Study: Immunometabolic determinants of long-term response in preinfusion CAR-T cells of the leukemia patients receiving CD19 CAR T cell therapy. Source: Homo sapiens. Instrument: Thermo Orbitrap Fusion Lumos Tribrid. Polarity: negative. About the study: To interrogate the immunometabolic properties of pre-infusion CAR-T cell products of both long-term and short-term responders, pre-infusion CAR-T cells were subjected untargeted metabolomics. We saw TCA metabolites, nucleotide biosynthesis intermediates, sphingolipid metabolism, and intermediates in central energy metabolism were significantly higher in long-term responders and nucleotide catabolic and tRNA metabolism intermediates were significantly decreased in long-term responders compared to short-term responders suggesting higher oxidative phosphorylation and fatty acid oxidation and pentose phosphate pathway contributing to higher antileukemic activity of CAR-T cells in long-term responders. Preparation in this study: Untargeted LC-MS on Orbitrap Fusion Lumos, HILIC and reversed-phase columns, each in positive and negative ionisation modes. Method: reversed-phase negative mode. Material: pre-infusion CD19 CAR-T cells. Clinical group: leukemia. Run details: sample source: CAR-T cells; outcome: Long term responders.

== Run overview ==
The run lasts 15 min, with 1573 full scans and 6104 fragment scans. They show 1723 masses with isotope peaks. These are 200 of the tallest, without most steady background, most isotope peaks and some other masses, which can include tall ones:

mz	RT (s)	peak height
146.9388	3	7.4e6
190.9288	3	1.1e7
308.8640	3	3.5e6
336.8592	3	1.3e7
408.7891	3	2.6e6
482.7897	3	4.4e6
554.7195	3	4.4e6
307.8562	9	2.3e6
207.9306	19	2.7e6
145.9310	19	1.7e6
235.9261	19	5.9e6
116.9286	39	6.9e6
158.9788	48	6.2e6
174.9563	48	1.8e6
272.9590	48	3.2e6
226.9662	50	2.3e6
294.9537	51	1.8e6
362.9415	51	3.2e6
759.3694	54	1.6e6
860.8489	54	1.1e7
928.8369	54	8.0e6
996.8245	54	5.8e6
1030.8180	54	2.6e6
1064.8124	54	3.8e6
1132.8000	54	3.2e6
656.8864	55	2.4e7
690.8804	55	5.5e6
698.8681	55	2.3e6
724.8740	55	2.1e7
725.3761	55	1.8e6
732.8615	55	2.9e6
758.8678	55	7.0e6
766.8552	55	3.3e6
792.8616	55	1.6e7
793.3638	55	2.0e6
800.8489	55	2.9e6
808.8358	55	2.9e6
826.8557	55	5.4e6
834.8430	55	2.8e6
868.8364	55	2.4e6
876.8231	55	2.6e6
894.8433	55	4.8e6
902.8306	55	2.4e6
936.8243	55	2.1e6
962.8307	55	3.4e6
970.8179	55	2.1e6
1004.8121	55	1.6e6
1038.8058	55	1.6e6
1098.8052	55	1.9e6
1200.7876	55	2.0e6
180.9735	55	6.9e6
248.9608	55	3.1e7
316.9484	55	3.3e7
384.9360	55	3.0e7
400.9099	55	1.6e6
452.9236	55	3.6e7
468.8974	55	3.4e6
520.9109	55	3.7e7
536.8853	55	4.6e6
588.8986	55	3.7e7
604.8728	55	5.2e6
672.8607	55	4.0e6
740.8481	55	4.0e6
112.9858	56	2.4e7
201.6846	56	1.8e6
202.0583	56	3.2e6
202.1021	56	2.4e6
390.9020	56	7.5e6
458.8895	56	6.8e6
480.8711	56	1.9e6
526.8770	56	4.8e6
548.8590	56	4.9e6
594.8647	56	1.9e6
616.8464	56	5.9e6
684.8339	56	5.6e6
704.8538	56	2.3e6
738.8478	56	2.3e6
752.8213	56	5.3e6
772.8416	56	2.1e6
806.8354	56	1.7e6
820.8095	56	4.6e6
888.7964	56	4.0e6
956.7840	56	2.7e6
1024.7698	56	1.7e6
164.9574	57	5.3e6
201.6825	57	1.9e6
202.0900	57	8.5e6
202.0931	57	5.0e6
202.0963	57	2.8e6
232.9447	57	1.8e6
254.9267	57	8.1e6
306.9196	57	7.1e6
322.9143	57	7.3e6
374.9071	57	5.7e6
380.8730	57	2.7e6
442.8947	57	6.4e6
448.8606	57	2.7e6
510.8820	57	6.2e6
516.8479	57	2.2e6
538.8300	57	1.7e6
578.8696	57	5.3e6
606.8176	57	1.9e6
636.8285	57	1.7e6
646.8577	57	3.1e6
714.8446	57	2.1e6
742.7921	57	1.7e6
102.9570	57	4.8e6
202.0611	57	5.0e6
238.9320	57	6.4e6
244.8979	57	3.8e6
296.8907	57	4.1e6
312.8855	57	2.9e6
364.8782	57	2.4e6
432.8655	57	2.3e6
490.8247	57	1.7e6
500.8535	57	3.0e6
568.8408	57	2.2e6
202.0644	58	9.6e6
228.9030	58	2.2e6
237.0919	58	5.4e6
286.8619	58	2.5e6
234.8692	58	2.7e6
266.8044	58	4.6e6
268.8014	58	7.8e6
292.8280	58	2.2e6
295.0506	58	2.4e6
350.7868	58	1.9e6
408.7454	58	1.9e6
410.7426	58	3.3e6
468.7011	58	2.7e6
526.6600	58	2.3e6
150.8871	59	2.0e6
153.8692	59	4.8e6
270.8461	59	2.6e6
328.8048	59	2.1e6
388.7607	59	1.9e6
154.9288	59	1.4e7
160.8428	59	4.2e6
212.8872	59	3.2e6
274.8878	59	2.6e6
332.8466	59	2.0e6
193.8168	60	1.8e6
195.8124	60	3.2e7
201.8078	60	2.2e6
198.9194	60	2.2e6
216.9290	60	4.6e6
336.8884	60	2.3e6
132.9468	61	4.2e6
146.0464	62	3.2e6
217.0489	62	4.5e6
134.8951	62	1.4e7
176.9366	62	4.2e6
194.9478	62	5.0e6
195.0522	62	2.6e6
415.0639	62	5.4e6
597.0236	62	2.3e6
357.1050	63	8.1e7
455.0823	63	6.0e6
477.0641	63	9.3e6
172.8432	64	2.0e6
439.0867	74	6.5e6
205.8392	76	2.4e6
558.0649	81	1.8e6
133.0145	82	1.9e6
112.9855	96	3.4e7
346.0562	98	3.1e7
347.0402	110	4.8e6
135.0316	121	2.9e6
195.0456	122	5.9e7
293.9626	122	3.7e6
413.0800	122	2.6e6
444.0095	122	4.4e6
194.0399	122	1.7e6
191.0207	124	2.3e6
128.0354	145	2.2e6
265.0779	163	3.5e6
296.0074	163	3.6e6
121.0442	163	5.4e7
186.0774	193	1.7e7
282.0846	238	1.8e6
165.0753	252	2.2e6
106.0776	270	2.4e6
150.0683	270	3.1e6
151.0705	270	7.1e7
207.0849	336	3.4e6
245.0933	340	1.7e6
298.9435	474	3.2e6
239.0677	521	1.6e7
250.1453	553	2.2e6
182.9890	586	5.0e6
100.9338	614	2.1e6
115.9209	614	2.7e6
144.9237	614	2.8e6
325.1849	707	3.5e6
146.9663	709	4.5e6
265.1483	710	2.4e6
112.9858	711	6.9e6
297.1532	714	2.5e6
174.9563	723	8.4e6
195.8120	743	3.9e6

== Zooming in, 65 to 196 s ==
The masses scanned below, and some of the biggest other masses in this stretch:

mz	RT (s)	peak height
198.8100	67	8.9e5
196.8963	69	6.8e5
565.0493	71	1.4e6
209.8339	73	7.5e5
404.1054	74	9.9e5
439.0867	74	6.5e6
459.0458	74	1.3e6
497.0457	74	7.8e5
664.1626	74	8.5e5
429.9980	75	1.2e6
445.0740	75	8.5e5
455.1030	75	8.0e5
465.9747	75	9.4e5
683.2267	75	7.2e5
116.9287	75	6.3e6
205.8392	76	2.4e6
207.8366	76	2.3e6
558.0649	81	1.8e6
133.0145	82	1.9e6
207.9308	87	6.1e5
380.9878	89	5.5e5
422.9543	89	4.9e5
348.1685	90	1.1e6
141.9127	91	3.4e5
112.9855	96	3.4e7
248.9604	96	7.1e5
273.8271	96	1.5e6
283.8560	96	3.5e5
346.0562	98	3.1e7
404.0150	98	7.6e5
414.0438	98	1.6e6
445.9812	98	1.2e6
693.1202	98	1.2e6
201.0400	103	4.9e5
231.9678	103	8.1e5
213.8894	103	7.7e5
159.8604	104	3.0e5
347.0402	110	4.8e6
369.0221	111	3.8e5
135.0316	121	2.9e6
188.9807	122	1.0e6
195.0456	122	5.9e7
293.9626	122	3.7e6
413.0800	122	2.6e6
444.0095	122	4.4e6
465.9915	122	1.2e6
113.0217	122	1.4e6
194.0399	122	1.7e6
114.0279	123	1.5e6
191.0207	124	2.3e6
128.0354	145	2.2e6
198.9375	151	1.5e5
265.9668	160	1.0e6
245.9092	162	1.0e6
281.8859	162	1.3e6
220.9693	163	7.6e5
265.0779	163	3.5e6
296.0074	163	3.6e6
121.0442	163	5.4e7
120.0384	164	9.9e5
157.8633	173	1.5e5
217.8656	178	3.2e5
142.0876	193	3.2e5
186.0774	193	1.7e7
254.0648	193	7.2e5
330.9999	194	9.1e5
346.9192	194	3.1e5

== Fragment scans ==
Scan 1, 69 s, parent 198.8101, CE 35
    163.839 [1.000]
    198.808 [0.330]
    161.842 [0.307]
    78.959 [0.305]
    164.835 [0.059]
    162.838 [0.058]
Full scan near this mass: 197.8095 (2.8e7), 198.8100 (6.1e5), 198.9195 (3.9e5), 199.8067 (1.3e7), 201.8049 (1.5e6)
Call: Reads as inorganic or metal-containing ion.

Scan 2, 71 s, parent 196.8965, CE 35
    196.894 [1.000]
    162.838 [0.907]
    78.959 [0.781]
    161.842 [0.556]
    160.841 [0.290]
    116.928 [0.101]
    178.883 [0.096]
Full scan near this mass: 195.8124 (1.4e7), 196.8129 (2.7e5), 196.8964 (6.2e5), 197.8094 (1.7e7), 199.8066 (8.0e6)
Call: Reads as inorganic or metal-containing ion.

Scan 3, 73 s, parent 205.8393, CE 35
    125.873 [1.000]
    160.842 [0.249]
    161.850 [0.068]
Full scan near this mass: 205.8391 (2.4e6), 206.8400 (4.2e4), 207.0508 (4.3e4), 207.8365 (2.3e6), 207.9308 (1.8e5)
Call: Reads as inorganic or metal-containing ion.

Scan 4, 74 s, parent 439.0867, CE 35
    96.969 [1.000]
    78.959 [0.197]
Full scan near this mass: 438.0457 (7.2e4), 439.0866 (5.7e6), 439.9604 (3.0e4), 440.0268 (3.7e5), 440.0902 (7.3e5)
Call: Ion formula probably C12H24O15P-.
Peak formulas, by exact mass:
  78.959: O3P-
  96.969: H2O4P-

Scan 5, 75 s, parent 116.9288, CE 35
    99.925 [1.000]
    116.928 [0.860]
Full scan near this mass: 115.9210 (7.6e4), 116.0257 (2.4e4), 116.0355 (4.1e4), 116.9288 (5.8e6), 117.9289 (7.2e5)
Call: Reads as inorganic or metal-containing ion. A better scan would help confirm this.

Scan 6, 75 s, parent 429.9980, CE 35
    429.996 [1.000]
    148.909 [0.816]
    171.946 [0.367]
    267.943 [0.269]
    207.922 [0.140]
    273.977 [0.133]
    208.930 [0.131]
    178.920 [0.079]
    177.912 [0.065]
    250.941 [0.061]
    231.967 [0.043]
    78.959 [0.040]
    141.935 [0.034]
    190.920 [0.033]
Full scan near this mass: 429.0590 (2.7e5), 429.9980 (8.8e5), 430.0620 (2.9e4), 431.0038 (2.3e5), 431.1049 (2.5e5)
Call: Reads as inorganic or metal-containing ion.

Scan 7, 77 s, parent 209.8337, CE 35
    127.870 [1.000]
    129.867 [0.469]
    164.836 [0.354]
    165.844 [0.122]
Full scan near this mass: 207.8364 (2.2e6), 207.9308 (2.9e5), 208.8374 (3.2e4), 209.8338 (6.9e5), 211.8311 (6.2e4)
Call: Reads as inorganic or metal-containing ion.

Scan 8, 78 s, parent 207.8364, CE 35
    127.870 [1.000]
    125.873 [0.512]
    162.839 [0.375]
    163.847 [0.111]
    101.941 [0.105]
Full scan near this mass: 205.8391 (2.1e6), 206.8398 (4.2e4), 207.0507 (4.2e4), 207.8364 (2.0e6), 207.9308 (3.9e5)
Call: Reads as inorganic or metal-containing ion.

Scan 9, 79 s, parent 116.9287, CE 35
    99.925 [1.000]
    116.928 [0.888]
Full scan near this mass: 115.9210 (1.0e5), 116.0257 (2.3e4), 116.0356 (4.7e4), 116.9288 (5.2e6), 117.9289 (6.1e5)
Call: Reads as inorganic or metal-containing ion. A better scan would help confirm this.

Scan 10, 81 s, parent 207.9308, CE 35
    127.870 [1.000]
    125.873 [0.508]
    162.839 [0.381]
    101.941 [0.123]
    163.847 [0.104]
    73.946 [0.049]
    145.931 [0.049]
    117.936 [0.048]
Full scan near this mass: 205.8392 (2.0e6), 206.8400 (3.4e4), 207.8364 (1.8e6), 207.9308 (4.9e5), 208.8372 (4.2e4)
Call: Reads as inorganic or metal-containing ion. The spectrum may be mixed.

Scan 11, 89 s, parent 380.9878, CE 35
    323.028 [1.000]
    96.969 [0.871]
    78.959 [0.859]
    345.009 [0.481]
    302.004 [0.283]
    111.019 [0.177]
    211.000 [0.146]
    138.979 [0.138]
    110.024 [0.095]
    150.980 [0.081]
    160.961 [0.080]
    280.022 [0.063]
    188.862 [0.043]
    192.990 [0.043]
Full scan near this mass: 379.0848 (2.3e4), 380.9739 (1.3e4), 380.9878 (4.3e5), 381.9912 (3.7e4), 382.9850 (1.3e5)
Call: Losses from the precursor: HCl to 345.009. No confident formula. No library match.

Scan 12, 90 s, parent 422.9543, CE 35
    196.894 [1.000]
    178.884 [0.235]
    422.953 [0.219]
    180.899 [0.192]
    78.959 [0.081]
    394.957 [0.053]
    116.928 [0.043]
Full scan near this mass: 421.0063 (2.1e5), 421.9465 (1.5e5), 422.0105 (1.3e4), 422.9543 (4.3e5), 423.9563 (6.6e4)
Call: Reads as inorganic or metal-containing ion.

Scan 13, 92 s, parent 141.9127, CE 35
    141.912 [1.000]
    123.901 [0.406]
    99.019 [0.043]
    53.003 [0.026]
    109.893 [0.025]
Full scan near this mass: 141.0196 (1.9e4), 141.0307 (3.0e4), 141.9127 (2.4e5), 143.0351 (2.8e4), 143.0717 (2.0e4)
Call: Reads as inorganic or metal-containing ion.

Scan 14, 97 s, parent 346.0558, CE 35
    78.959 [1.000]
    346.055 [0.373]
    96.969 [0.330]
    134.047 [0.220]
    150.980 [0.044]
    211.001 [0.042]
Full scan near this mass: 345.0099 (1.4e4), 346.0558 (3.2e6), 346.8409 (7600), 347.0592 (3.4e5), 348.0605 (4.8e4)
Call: [M-H]-, C10H14N5O7P, P(=O)(O)(O)OCC1OC(n2cnc3c(N)ncnc32)C(O)C1O, adenosine 5'-monophosphate [level 2] The spectrum does not separate it from 3'-AMP (Nc1ncnc2c1ncn2C1OC(CO)C(OP(=O)(O)O)C1O). (Nucleosides, nucleotides, and analogues / Purine nucleotides).
Peak formulas, by exact mass:
  78.959: O3P-
  96.969: H2O4P-
  134.047: C5H4N5-
  150.980: C3H4O5P-
  211.001: C5H8O7P-
  346.055: precursor

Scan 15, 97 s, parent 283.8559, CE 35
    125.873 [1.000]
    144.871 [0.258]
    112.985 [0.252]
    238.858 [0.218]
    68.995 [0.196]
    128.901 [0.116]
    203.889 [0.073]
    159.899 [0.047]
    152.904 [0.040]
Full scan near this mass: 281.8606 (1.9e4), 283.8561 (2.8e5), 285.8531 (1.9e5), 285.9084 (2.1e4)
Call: Reads as inorganic or metal-containing ion.

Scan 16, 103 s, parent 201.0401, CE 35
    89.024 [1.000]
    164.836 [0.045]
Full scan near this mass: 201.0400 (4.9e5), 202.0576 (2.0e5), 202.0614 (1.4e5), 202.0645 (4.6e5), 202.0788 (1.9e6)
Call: Tentative formulas, best first: C8H9O6-, score 0.48. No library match.

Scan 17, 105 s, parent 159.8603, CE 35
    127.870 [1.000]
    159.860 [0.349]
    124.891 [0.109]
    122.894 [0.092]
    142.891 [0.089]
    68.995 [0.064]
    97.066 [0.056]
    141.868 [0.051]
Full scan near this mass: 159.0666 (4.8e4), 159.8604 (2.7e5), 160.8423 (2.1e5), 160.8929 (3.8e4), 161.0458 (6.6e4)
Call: Reads as inorganic or metal-containing ion.

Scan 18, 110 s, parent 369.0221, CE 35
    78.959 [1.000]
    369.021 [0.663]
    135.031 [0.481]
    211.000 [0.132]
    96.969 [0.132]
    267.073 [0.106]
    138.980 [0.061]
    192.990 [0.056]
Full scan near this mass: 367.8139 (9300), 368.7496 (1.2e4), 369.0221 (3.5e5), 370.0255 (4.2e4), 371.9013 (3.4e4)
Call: Likely Inosine-5'-monophosphate, O=c1nc[nH]c2c1ncn2C1OC(COP(=O)(O)O)C(O)C1O (C10H13N4O8P, [M+Na-2H]-). Class: Purine nucleotides. This ion alone may not settle the call.
Peak formulas, by exact mass:
  78.959: O3P- metaphosphate
  96.969: H2O4P- dihydrogen phosphate
  138.980: C2H4O5P-
  267.073: C10H11N4O5- from *OCC1OC(n2cnc3c(=O)nc[nH]c32)C(O)C1O
  369.021: precursor

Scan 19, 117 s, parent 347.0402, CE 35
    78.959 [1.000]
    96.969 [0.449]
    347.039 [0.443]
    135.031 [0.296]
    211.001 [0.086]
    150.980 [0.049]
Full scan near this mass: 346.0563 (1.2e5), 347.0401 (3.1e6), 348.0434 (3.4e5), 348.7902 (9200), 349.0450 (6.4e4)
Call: Comes out with scan 18, and together they fit one molecule, C10H13N4O8P, as [M+Na-2H]- there and [M-H]- here. [M-H]- of Inosine-5'-monophosphate (C10H13N4O8P); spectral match. O=c1[nH]cnc2c1ncn2C1OC(COP(=O)(O)O)C(O)C1O. Class: Nucleosides, nucleotides, and analogues / Purine nucleotides.
Peak formulas, by exact mass:
  78.959: O3P- metaphosphate
  96.969: H2O4P- dihydrogen phosphate
  135.031: C5H3N4O- from *n1cnc2c(=O)[nH]cnc21
  150.980: C3H4O5P-
  211.001: C5H8O7P- from *C1OC(COP(=O)(O)O)C(O)C1O
  347.039: precursor

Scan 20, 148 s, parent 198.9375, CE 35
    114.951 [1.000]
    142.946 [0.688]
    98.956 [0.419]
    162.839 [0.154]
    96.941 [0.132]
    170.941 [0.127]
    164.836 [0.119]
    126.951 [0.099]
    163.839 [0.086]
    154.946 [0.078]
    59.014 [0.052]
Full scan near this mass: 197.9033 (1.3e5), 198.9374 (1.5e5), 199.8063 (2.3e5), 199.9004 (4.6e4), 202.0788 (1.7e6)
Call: Reads as inorganic or metal-containing ion.

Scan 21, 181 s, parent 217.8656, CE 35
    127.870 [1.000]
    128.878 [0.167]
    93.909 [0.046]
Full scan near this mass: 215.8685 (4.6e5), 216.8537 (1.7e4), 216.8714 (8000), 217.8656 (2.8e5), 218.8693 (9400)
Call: Reads as inorganic or metal-containing ion.

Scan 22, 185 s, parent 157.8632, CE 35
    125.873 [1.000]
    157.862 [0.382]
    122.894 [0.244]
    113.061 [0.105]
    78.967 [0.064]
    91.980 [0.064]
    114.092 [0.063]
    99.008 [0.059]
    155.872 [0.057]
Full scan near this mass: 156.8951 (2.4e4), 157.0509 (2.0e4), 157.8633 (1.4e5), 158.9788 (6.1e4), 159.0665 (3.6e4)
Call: No confident formula. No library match.

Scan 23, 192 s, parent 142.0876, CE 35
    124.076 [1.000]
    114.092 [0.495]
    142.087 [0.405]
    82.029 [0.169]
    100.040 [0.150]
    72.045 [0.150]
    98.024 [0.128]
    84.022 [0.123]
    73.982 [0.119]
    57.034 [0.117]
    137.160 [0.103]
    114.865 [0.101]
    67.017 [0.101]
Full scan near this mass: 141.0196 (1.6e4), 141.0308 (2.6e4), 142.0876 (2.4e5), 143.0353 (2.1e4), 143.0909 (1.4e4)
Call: Ion formula C7H12NO2-; adduct and structure open.
Peak formulas, by exact mass:
  57.034: C3H5O- (loss of C4H7NO)
  72.045: C3H6NO- (loss of C4H6O)
  82.029: C4H4NO- (loss of C3H8O)
  98.024: C4H4NO2- (loss of C3H8)
  100.040: C4H6NO2- (loss of C3H6)
  114.092: C6H12NO- (loss of CO)
  124.076: C7H10NO- (loss of H2O)
  142.087: precursor

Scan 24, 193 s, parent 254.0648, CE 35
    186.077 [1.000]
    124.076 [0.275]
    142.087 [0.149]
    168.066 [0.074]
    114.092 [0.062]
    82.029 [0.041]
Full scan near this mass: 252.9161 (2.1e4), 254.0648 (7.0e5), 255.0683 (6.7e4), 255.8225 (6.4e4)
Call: C9H13NNaO6-; most likely C8H13NO4 as [M-H+HCOONa]-. No structure assigned. This ion alone may not settle the call.
Peak formulas, by exact mass:
  82.029: C4H4NO-
  114.092: C6H12NO-
  124.076: C7H10NO-
  142.087: C7H12NO2-
  168.066: C8H10NO3- (loss of CH3NaO3)
  186.077: C8H12NO4- (loss of CHNaO2)

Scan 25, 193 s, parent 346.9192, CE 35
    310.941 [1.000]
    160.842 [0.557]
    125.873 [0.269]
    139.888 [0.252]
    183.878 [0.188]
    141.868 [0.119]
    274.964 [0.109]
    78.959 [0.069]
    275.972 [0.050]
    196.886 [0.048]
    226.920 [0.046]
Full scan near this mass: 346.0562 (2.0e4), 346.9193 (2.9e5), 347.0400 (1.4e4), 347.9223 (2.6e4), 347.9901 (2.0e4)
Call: Reads as inorganic or metal-containing ion.

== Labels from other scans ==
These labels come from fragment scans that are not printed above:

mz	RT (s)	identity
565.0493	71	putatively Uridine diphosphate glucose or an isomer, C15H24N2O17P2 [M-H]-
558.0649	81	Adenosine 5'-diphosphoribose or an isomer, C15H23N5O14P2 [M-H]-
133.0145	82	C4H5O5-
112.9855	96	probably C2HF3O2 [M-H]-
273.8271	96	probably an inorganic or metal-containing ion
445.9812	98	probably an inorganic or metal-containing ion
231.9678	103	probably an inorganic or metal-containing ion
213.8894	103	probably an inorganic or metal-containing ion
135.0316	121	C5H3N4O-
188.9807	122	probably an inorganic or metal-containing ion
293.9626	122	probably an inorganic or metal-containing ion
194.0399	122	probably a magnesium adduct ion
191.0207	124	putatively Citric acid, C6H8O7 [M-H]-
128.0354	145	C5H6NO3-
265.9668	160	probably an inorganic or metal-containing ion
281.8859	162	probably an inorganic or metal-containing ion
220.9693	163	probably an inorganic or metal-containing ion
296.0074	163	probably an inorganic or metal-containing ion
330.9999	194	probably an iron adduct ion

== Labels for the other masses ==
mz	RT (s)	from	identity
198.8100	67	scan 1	probably an inorganic or metal-containing ion
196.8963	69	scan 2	probably an inorganic or metal-containing ion
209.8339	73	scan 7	probably an inorganic or metal-containing ion
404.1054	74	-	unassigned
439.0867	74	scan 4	tentatively C12H24O15P-
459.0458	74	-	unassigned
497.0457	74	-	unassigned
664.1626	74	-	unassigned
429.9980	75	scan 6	probably an inorganic or metal-containing ion
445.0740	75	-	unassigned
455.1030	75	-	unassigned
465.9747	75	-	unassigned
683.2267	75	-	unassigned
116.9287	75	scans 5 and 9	probably an inorganic or metal-containing ion
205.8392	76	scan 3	probably an inorganic or metal-containing ion
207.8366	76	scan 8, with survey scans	probably an isotope peak of 205.8392
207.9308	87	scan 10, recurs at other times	probably an inorganic or metal-containing ion (perhaps background, or a peak's tail)
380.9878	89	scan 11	unassigned
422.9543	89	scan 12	probably an inorganic or metal-containing ion
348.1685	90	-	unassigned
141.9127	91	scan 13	probably an inorganic or metal-containing ion
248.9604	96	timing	probably [2M+Na-2H]- of the molecule that gives 112.9855 (C2HF3O2)
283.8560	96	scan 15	probably an inorganic or metal-containing ion
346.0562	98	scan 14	putatively adenosine 5'-monophosphate or an isomer, C10H14N5O7P [M-H]-
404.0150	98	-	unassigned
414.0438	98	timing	probably [M-H+HCOONa]- of the molecule that gives 346.0562 (putatively adenosine 5'-monophosphate or an isomer)
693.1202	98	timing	probably [2M-H]- of the molecule that gives 346.0562 (putatively adenosine 5'-monophosphate or an isomer)
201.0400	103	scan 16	unassigned
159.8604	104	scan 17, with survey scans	probably an isotope peak of 157.8633
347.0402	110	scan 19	putatively Inosine-5'-monophosphate, C10H13N4O8P [M-H]-
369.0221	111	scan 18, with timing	probably [M+Na-2H]- of the molecule that gives 347.0402 (putatively Inosine-5'-monophosphate)
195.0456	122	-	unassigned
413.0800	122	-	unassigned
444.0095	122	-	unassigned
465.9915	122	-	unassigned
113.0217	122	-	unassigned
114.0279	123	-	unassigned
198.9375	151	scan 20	probably an inorganic or metal-containing ion
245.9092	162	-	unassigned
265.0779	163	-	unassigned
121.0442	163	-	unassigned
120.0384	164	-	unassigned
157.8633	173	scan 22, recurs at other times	unassigned (perhaps background, or a peak's tail)
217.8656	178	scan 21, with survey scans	probably an isotope peak of 215.8685
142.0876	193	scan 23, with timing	C7H12NO2-, probably an in-source fragment of the molecule that gives 254.0648 (C8H13NO4)
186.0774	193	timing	probably [M-H]- of the molecule that gives 254.0648 (C8H13NO4)
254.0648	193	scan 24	probably C8H13NO4 [M-H+HCOONa]-
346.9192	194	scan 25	probably an inorganic or metal-containing ion

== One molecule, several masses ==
- At 96 s, 2 masses probably come from one molecule, C2HF3O2: 112.9855 [M-H]- and 248.9604 [2M+Na-2H]-.
- At 98 s, 3 masses probably come from one molecule, putatively adenosine 5'-monophosphate or an isomer (C10H14N5O7P): 346.0562 [M-H]-, 414.0438 [M-H+HCOONa]- and 693.1202 [2M-H]-.
- At 110 s, 2 masses probably come from one molecule, putatively Inosine-5'-monophosphate (C10H13N4O8P): 347.0402 [M-H]- and 369.0221 [M+Na-2H]-.
- At 193 s, 3 masses probably come from one molecule, C8H13NO4: 254.0648 [M-H+HCOONa]-, 186.0774 [M-H]- and 142.0876 fragment.